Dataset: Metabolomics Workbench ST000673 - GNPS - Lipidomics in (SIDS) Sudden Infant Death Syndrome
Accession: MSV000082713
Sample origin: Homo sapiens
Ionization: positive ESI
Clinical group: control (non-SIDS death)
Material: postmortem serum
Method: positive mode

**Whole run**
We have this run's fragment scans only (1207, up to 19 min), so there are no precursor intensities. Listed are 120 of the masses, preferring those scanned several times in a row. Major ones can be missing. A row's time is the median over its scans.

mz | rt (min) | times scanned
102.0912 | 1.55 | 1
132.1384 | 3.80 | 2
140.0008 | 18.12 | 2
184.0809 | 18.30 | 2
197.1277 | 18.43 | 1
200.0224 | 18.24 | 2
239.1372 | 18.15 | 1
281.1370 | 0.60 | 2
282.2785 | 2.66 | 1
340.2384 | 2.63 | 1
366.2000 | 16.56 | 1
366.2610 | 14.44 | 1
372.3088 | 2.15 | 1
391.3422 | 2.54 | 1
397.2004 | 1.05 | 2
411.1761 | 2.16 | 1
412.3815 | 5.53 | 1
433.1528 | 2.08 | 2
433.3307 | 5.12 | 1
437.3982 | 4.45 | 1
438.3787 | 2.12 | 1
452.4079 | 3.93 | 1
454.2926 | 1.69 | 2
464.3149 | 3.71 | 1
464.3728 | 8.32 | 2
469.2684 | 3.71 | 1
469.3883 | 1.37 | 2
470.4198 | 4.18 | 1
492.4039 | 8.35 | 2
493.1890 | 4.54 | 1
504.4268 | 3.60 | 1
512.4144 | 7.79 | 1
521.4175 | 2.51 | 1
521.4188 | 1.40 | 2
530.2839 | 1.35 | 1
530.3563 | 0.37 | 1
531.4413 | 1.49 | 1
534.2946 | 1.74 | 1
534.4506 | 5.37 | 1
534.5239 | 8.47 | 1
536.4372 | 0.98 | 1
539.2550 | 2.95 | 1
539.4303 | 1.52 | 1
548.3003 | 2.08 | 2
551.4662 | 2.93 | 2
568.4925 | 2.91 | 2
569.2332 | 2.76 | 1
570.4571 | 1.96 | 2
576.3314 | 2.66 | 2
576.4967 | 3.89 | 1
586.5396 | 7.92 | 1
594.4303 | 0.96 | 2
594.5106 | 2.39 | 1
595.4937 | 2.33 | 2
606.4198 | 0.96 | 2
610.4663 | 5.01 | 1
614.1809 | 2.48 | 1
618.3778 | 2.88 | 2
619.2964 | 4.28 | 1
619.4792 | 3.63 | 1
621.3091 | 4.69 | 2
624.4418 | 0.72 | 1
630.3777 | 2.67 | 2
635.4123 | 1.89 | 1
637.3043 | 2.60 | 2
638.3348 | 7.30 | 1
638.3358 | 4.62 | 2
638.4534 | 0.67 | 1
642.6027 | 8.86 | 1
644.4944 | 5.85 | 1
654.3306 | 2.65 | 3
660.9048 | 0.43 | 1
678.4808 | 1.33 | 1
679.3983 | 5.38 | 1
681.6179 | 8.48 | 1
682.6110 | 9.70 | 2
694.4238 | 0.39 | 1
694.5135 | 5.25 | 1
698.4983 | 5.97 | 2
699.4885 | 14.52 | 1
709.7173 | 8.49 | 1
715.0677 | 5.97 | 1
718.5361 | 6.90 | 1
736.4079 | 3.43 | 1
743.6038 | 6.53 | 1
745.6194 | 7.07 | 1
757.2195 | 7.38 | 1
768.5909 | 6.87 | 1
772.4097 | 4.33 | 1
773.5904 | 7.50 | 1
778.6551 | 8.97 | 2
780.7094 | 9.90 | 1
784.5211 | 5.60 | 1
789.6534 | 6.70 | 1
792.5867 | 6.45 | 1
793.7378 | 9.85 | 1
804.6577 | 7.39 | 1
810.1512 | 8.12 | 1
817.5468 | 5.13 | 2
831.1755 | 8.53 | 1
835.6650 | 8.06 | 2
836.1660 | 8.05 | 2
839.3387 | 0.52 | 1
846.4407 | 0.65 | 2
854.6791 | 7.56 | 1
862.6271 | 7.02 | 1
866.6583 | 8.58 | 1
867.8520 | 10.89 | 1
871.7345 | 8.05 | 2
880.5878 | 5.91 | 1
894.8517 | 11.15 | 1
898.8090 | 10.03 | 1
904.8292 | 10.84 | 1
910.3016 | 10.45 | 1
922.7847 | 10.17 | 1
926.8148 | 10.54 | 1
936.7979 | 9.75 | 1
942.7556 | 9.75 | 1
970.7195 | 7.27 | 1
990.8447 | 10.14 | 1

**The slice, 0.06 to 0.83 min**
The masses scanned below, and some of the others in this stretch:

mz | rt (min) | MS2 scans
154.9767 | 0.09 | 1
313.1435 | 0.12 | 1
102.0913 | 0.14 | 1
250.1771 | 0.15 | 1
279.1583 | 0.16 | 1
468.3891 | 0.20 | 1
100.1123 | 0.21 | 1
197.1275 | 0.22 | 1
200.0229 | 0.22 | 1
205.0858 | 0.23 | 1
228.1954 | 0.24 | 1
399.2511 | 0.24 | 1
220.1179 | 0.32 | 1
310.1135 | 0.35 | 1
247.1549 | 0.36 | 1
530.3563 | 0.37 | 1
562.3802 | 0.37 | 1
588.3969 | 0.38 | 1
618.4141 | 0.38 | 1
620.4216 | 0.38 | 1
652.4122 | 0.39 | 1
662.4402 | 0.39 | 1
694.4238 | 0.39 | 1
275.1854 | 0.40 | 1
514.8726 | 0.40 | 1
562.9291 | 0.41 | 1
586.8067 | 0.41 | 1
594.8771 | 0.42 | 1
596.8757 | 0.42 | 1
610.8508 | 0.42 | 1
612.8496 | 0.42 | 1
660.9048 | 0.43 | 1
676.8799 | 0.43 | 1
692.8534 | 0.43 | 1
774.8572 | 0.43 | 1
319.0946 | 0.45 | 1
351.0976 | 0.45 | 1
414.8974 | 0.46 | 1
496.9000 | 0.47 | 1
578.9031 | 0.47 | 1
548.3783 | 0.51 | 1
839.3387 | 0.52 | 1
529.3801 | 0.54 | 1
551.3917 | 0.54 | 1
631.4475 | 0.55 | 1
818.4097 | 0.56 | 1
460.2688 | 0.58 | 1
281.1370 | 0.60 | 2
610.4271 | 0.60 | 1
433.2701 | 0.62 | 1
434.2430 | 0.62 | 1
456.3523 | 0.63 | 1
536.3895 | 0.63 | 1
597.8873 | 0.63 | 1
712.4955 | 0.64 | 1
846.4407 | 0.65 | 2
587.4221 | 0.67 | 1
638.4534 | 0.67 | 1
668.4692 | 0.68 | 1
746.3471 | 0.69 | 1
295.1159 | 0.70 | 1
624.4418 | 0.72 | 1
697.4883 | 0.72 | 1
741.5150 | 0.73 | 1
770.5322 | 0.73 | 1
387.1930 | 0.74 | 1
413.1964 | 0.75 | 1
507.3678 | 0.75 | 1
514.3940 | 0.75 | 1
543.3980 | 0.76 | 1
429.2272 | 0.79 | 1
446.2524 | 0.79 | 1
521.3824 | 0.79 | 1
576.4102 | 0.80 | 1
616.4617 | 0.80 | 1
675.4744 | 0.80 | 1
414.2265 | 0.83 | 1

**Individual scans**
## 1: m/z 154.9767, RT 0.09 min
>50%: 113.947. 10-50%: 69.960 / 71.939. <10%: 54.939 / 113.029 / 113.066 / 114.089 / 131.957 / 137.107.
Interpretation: Reads as inorganic or metal-containing ion. (p = 0.80)

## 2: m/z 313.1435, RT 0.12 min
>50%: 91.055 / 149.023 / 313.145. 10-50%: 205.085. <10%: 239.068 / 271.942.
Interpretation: [M+H]+ of C19H20O4; probably Benzyl butyl phthalate, CCCCOC(=O)c1ccccc1C(=O)OCc1ccccc1 or a near isomer. (p = 0.81). Class: Benzene and substituted derivatives.
Structure candidates for C19H20O4 [M+H]+, most likely first: Benzyl butyl phthalate, CCCCOC(=O)c1ccccc1C(=O)OCc1ccccc1 (45%) | none of these (55%)
Peak formulas, by exact mass: m/z 91.055 C7H7+ | m/z 149.023 C8H5O3+ | m/z 205.085 C12H13O3+ | m/z 313.145 C19H21O4+ (precursor)

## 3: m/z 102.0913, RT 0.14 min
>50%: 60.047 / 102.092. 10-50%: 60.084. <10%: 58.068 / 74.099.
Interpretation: Best ion formula, uncertain: C5H12NO+.

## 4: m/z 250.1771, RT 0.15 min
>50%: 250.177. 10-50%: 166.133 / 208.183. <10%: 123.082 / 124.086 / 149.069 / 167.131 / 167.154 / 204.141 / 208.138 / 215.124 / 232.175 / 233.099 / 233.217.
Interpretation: Ion formula C13H25NNaO2+; adduct and structure open. Another ion of the same compound would help confirm this.

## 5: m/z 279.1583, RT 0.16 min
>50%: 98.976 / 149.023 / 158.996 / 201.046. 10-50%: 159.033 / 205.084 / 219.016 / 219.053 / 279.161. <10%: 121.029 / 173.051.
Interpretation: Probably not a sample metabolite as such: calcium adduct ion, CaC10H27N2O4+. (p = 0.73)

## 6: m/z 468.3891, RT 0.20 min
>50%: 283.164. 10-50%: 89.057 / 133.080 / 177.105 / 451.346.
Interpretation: Ion formula C24H54NO7+; adduct and structure open. This scan alone may not settle the call.

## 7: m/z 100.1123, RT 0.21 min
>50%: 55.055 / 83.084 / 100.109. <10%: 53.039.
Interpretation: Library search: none. No confident formula. Neutral losses: C2H7N to 55.055.

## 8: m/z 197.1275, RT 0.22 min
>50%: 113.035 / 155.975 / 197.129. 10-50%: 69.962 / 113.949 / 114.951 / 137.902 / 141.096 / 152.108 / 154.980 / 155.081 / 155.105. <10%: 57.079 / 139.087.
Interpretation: Best ion formula, uncertain: C10H17N2O2+. This scan alone may not settle the call.

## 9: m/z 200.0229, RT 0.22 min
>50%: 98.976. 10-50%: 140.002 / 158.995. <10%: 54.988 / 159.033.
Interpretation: Probably not a sample metabolite as such: calcium adduct ion, CaC6H10NO4+. (p = 0.80)

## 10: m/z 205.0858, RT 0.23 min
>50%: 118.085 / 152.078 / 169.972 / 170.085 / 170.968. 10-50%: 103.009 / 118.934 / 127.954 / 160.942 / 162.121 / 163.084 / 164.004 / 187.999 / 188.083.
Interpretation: Best ion formula, uncertain: C12H13O3+. This spectrum alone may not be enough to confirm it.

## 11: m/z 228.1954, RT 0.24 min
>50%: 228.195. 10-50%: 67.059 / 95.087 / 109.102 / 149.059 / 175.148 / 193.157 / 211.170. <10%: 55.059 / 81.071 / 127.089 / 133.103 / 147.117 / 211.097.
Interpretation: Ion formula C13H26NO2+; adduct and structure open.

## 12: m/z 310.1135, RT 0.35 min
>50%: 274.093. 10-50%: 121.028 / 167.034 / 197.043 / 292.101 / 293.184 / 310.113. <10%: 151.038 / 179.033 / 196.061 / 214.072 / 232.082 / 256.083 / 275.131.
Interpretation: Tentatively N-acetylneuraminate, CC(=O)NC1C(O)CC(O)(C(=O)O)OC1C(O)C(O)CO (C11H19NO9, [M+H]+). (p = 0.51). Class: Organooxygen compounds.
Structure candidates for C11H19NO9 [M+H]+, most likely first: N-acetylneuraminate, CC(=O)NC1C(O)CC(O)(C(=O)O)OC1C(O)C(O)CO (51%) | Aceneuramic acid, CC(=O)NC(C(O)CC(=O)C(=O)O)C(O)C(O)C(O)CO (10%) | CC(=O)NC1C(O)CC(O)(C(=O)O)OC(CO)C(O)C1O (4%) | CC(=O)NC1C(C(=O)O)OC(C(O)C(O)CO)C(O)C1O (3%) | none of these (32%)
Peak formulas, by exact mass: m/z 121.028 C7H5O2+ | m/z 151.038 C8H7O3+ | m/z 167.034 C8H7O4+ | m/z 196.061 C9H10NO4+ | m/z 214.072 C9H12NO5+ | m/z 232.082 C9H14NO6+ | m/z 256.083 C11H14NO6+ | m/z 274.093 C11H16NO7+ | m/z 292.101 C11H18NO8+ | m/z 310.113 C11H20NO9+ (precursor)

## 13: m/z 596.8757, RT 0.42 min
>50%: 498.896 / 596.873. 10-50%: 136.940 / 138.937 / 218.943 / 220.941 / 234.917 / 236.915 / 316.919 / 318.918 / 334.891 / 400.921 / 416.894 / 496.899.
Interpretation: Reads as inorganic or metal-containing ion. (p = 0.80)

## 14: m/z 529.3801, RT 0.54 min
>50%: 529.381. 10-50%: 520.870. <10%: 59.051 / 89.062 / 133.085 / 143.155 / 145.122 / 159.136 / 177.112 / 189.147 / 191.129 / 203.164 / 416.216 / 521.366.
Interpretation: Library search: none. No confident formula. By mass alone: 143.155 C8H19N2+.

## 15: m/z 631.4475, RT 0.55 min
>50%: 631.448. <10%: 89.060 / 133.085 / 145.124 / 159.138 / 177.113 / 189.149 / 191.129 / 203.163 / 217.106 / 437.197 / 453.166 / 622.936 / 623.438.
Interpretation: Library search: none. No confident formula. By mass alone: 89.060 C4H9O2+. Commonly read as 89.060 (polyethylene glycol unit), though other structures fit.

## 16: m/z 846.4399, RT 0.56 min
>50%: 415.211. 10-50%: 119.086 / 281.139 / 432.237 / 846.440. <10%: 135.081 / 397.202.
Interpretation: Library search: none. No confident formula. By mass alone: 135.081 C9H11O+, 119.086 C9H11+.

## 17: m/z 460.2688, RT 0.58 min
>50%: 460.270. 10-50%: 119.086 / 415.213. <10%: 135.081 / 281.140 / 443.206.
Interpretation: Best ion formula, uncertain: C26H38NO6+. (p = 0.59).
Peak formulas, by exact mass: m/z 119.086 C9H11+ | m/z 135.081 C9H11O+ | m/z 281.140 C18H19NO2+• | m/z 415.213 C24H31O6+ | m/z 460.270 C26H38NO6+ (precursor)

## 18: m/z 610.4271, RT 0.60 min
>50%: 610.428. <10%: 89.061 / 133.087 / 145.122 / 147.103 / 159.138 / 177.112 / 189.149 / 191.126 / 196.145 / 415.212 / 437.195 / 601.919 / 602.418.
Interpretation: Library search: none. No confident formula. By mass alone: 159.138 C9H19O2+, 133.087 C6H13O3+. Commonly read as 133.087 (polyethylene glycol unit), though other structures fit.

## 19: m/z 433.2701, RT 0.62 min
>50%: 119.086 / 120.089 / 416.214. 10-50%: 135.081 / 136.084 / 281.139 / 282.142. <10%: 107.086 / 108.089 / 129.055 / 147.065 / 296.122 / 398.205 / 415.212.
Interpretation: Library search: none. No confident formula. By mass alone: 135.081 C9H11O+, 129.055 C6H9O3+, 119.086 C9H11+, 107.086 C8H11+.

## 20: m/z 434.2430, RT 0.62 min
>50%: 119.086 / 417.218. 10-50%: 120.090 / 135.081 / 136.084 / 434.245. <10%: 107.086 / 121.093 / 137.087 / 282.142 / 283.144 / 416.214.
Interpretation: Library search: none. No confident formula. Neutral losses: NH3 to 417.218. By mass alone: 135.081 C9H11O+, 119.086 C9H11+, 107.086 C8H11+.

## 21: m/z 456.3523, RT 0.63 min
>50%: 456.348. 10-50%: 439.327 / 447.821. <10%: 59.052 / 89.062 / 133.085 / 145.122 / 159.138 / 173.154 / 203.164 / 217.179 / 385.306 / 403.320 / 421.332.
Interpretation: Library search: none. No confident formula. Neutral losses: NH3 to 439.327. By mass alone: 159.138 C9H19O2+.

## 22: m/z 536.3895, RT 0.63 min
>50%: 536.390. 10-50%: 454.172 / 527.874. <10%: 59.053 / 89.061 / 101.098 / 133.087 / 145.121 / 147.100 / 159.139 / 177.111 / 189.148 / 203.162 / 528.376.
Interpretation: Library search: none. No confident formula. By mass alone: 159.139 C9H19O2+.

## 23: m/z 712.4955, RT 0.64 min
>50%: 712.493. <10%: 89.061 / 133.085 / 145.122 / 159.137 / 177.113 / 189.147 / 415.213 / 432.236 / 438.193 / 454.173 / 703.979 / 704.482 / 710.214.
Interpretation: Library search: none. No confident formula.

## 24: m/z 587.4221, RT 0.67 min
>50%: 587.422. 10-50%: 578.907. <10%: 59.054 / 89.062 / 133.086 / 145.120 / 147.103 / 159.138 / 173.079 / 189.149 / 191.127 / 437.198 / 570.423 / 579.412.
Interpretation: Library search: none. No confident formula. By mass alone: 159.138 C9H19O2+.

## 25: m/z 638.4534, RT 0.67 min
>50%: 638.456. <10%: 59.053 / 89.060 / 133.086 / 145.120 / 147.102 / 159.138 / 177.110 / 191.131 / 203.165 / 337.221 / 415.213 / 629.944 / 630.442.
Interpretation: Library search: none. No confident formula. By mass alone: 159.138 C9H19O2+, 147.102 C7H15O3+, 133.086 C6H13O3+, 89.060 C4H9O2+. Commonly read as 133.086 (polyethylene glycol unit), 89.060 (polyethylene glycol unit), though other structures fit.

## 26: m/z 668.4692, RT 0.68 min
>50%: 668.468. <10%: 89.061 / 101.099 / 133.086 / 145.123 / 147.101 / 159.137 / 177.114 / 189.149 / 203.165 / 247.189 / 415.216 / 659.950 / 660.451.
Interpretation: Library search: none. No confident formula. By mass alone: 145.123 C8H17O2+, 133.086 C6H13O3+. Commonly read as 133.086 (polyethylene glycol unit), though other structures fit.

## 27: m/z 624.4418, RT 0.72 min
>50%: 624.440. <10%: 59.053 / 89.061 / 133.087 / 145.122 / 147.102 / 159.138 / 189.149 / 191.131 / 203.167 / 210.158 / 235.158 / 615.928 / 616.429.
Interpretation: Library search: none. No confident formula. By mass alone: 147.102 C7H15O3+, 133.087 C6H13O3+. Commonly read as 133.087 (polyethylene glycol unit), though other structures fit.

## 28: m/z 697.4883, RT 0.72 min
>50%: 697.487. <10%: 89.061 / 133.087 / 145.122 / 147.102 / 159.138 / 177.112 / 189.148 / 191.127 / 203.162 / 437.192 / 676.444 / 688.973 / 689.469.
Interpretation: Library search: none. No confident formula. By mass alone: 159.138 C9H19O2+, 147.102 C7H15O3+.

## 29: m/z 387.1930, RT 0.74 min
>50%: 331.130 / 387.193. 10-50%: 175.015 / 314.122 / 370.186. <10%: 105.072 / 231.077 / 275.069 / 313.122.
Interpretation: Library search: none. Ranked ion formulas (unconfirmed): C21H27N2O5+, score 0.11. Neutral losses: C4H8 to 331.130.

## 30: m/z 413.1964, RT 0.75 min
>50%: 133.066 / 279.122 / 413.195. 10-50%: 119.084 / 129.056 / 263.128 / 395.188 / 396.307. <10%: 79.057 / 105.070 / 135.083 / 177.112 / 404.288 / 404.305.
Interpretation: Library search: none. No confident formula. Neutral losses: H2O to 395.188. By mass alone: 105.070 C8H9+.

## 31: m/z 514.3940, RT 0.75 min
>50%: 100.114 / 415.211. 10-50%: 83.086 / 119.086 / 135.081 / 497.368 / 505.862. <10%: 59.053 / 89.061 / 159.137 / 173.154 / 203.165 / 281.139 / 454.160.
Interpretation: Best ion formula, uncertain: C25H56NO9+. This spectrum alone may not be enough to confirm it.

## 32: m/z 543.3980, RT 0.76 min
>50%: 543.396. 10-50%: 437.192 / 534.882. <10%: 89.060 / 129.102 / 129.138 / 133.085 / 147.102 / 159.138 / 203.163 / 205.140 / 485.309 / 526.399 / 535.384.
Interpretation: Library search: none. No confident formula. By mass alone: 147.102 C7H15O3+, 129.138 C7H17N2+, 89.060 C4H9O2+. Commonly read as 89.060 (polyethylene glycol unit), though other structures fit.

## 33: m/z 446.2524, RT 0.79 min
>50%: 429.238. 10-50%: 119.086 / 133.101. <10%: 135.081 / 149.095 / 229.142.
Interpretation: Best ion formula, uncertain: C25H36NO6+. Another ion of the same compound would help confirm this. Much of the strong signal is not assigned to this ion.

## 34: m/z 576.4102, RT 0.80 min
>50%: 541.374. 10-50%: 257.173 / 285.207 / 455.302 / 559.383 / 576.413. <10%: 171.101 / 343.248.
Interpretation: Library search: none. No confident formula. Neutral losses: NH3 to 559.383, H2O + NH3 to 541.374.

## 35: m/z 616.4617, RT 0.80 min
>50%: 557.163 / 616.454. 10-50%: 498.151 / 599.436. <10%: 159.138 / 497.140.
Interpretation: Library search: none. No confident formula. Neutral losses: NH3 to 599.436. By mass alone: 159.138 C9H19O2+.

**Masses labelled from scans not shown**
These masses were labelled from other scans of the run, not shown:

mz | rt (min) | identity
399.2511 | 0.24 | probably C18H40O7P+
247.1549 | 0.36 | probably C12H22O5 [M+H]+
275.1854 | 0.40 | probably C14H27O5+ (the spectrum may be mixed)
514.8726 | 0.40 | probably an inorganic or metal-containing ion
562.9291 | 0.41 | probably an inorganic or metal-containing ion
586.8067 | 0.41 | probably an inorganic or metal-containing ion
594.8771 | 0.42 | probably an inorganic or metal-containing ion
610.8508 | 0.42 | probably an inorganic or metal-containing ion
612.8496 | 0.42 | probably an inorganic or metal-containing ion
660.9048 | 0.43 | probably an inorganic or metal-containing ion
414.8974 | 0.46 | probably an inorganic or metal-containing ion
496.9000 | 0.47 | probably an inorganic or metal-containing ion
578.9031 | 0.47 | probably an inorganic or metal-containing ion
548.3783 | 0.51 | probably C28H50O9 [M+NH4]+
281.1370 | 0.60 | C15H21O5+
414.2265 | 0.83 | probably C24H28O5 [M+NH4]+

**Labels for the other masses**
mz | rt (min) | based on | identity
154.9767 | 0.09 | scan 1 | probably an inorganic or metal-containing ion
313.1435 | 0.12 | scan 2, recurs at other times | likely Benzyl butyl phthalate or an isomer, C19H20O4 [M+H]+, usually a lab contaminant (perhaps background, or a peak's tail)
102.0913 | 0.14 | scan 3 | tentatively C5H12NO+
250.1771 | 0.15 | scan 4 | probably C13H25NNaO2+
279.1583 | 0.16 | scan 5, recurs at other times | probably a calcium adduct ion (perhaps background, or a peak's tail)
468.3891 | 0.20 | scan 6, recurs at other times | probably C24H54NO7+ (perhaps background, or a peak's tail)
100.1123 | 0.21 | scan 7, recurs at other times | unlabelled (perhaps background, or a peak's tail)
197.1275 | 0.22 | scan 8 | tentatively C10H17N2O2+
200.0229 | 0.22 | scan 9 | probably a calcium adduct ion
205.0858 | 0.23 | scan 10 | tentatively C12H13O3+
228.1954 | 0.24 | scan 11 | probably C13H26NO2+
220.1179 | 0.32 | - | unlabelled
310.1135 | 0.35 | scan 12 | tentatively N-acetylneuraminate, C11H19NO9 [M+H]+
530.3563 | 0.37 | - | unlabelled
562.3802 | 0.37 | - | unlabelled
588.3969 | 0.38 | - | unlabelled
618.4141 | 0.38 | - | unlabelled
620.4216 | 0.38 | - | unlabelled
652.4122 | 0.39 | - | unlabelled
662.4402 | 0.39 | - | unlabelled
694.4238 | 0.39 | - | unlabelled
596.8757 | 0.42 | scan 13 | probably an inorganic or metal-containing ion
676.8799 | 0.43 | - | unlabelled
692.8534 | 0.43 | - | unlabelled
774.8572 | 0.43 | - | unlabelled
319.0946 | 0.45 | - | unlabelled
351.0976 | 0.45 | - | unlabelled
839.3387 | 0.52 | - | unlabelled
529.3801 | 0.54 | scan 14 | unlabelled
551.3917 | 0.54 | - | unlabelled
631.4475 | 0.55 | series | likely a PEG-type polymer or detergent, in a series with steps of C2H4O
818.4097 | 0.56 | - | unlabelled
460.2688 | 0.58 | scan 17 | tentatively C26H38NO6+
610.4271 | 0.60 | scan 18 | unlabelled
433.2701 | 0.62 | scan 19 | unlabelled
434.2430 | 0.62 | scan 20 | unlabelled
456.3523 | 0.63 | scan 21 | unlabelled
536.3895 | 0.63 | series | likely a PEG-type polymer or detergent, in a series with steps of C2H4O
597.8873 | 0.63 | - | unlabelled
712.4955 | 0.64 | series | likely a PEG-type polymer or detergent, in a series with steps of C2H4O
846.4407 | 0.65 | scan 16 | unlabelled
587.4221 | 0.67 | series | likely a PEG-type polymer or detergent, in a series with steps of C2H4O
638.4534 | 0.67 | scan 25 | unlabelled
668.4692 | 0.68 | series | likely a PEG-type polymer or detergent, in a series with steps of C2H4O
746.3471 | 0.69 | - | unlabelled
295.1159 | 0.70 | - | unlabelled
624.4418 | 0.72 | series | likely a PEG-type polymer or detergent, in a series with steps of C2H4O
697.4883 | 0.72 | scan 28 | unlabelled
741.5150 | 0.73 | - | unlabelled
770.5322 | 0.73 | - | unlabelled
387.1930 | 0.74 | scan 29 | unlabelled
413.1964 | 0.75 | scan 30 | unlabelled
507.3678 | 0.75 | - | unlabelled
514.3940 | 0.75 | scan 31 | tentatively C25H56NO9+
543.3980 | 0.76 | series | likely a PEG-type polymer or detergent, in a series with steps of C2H4O
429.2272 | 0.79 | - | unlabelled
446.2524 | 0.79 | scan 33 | tentatively C25H36NO6+ (the spectrum may be mixed)
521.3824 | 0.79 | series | likely a PEG-type polymer or detergent, in a series with steps of C2H4O
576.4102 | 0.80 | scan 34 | unlabelled
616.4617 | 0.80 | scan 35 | unlabelled
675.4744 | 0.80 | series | likely a PEG-type polymer or detergent, in a series with steps of C2H4O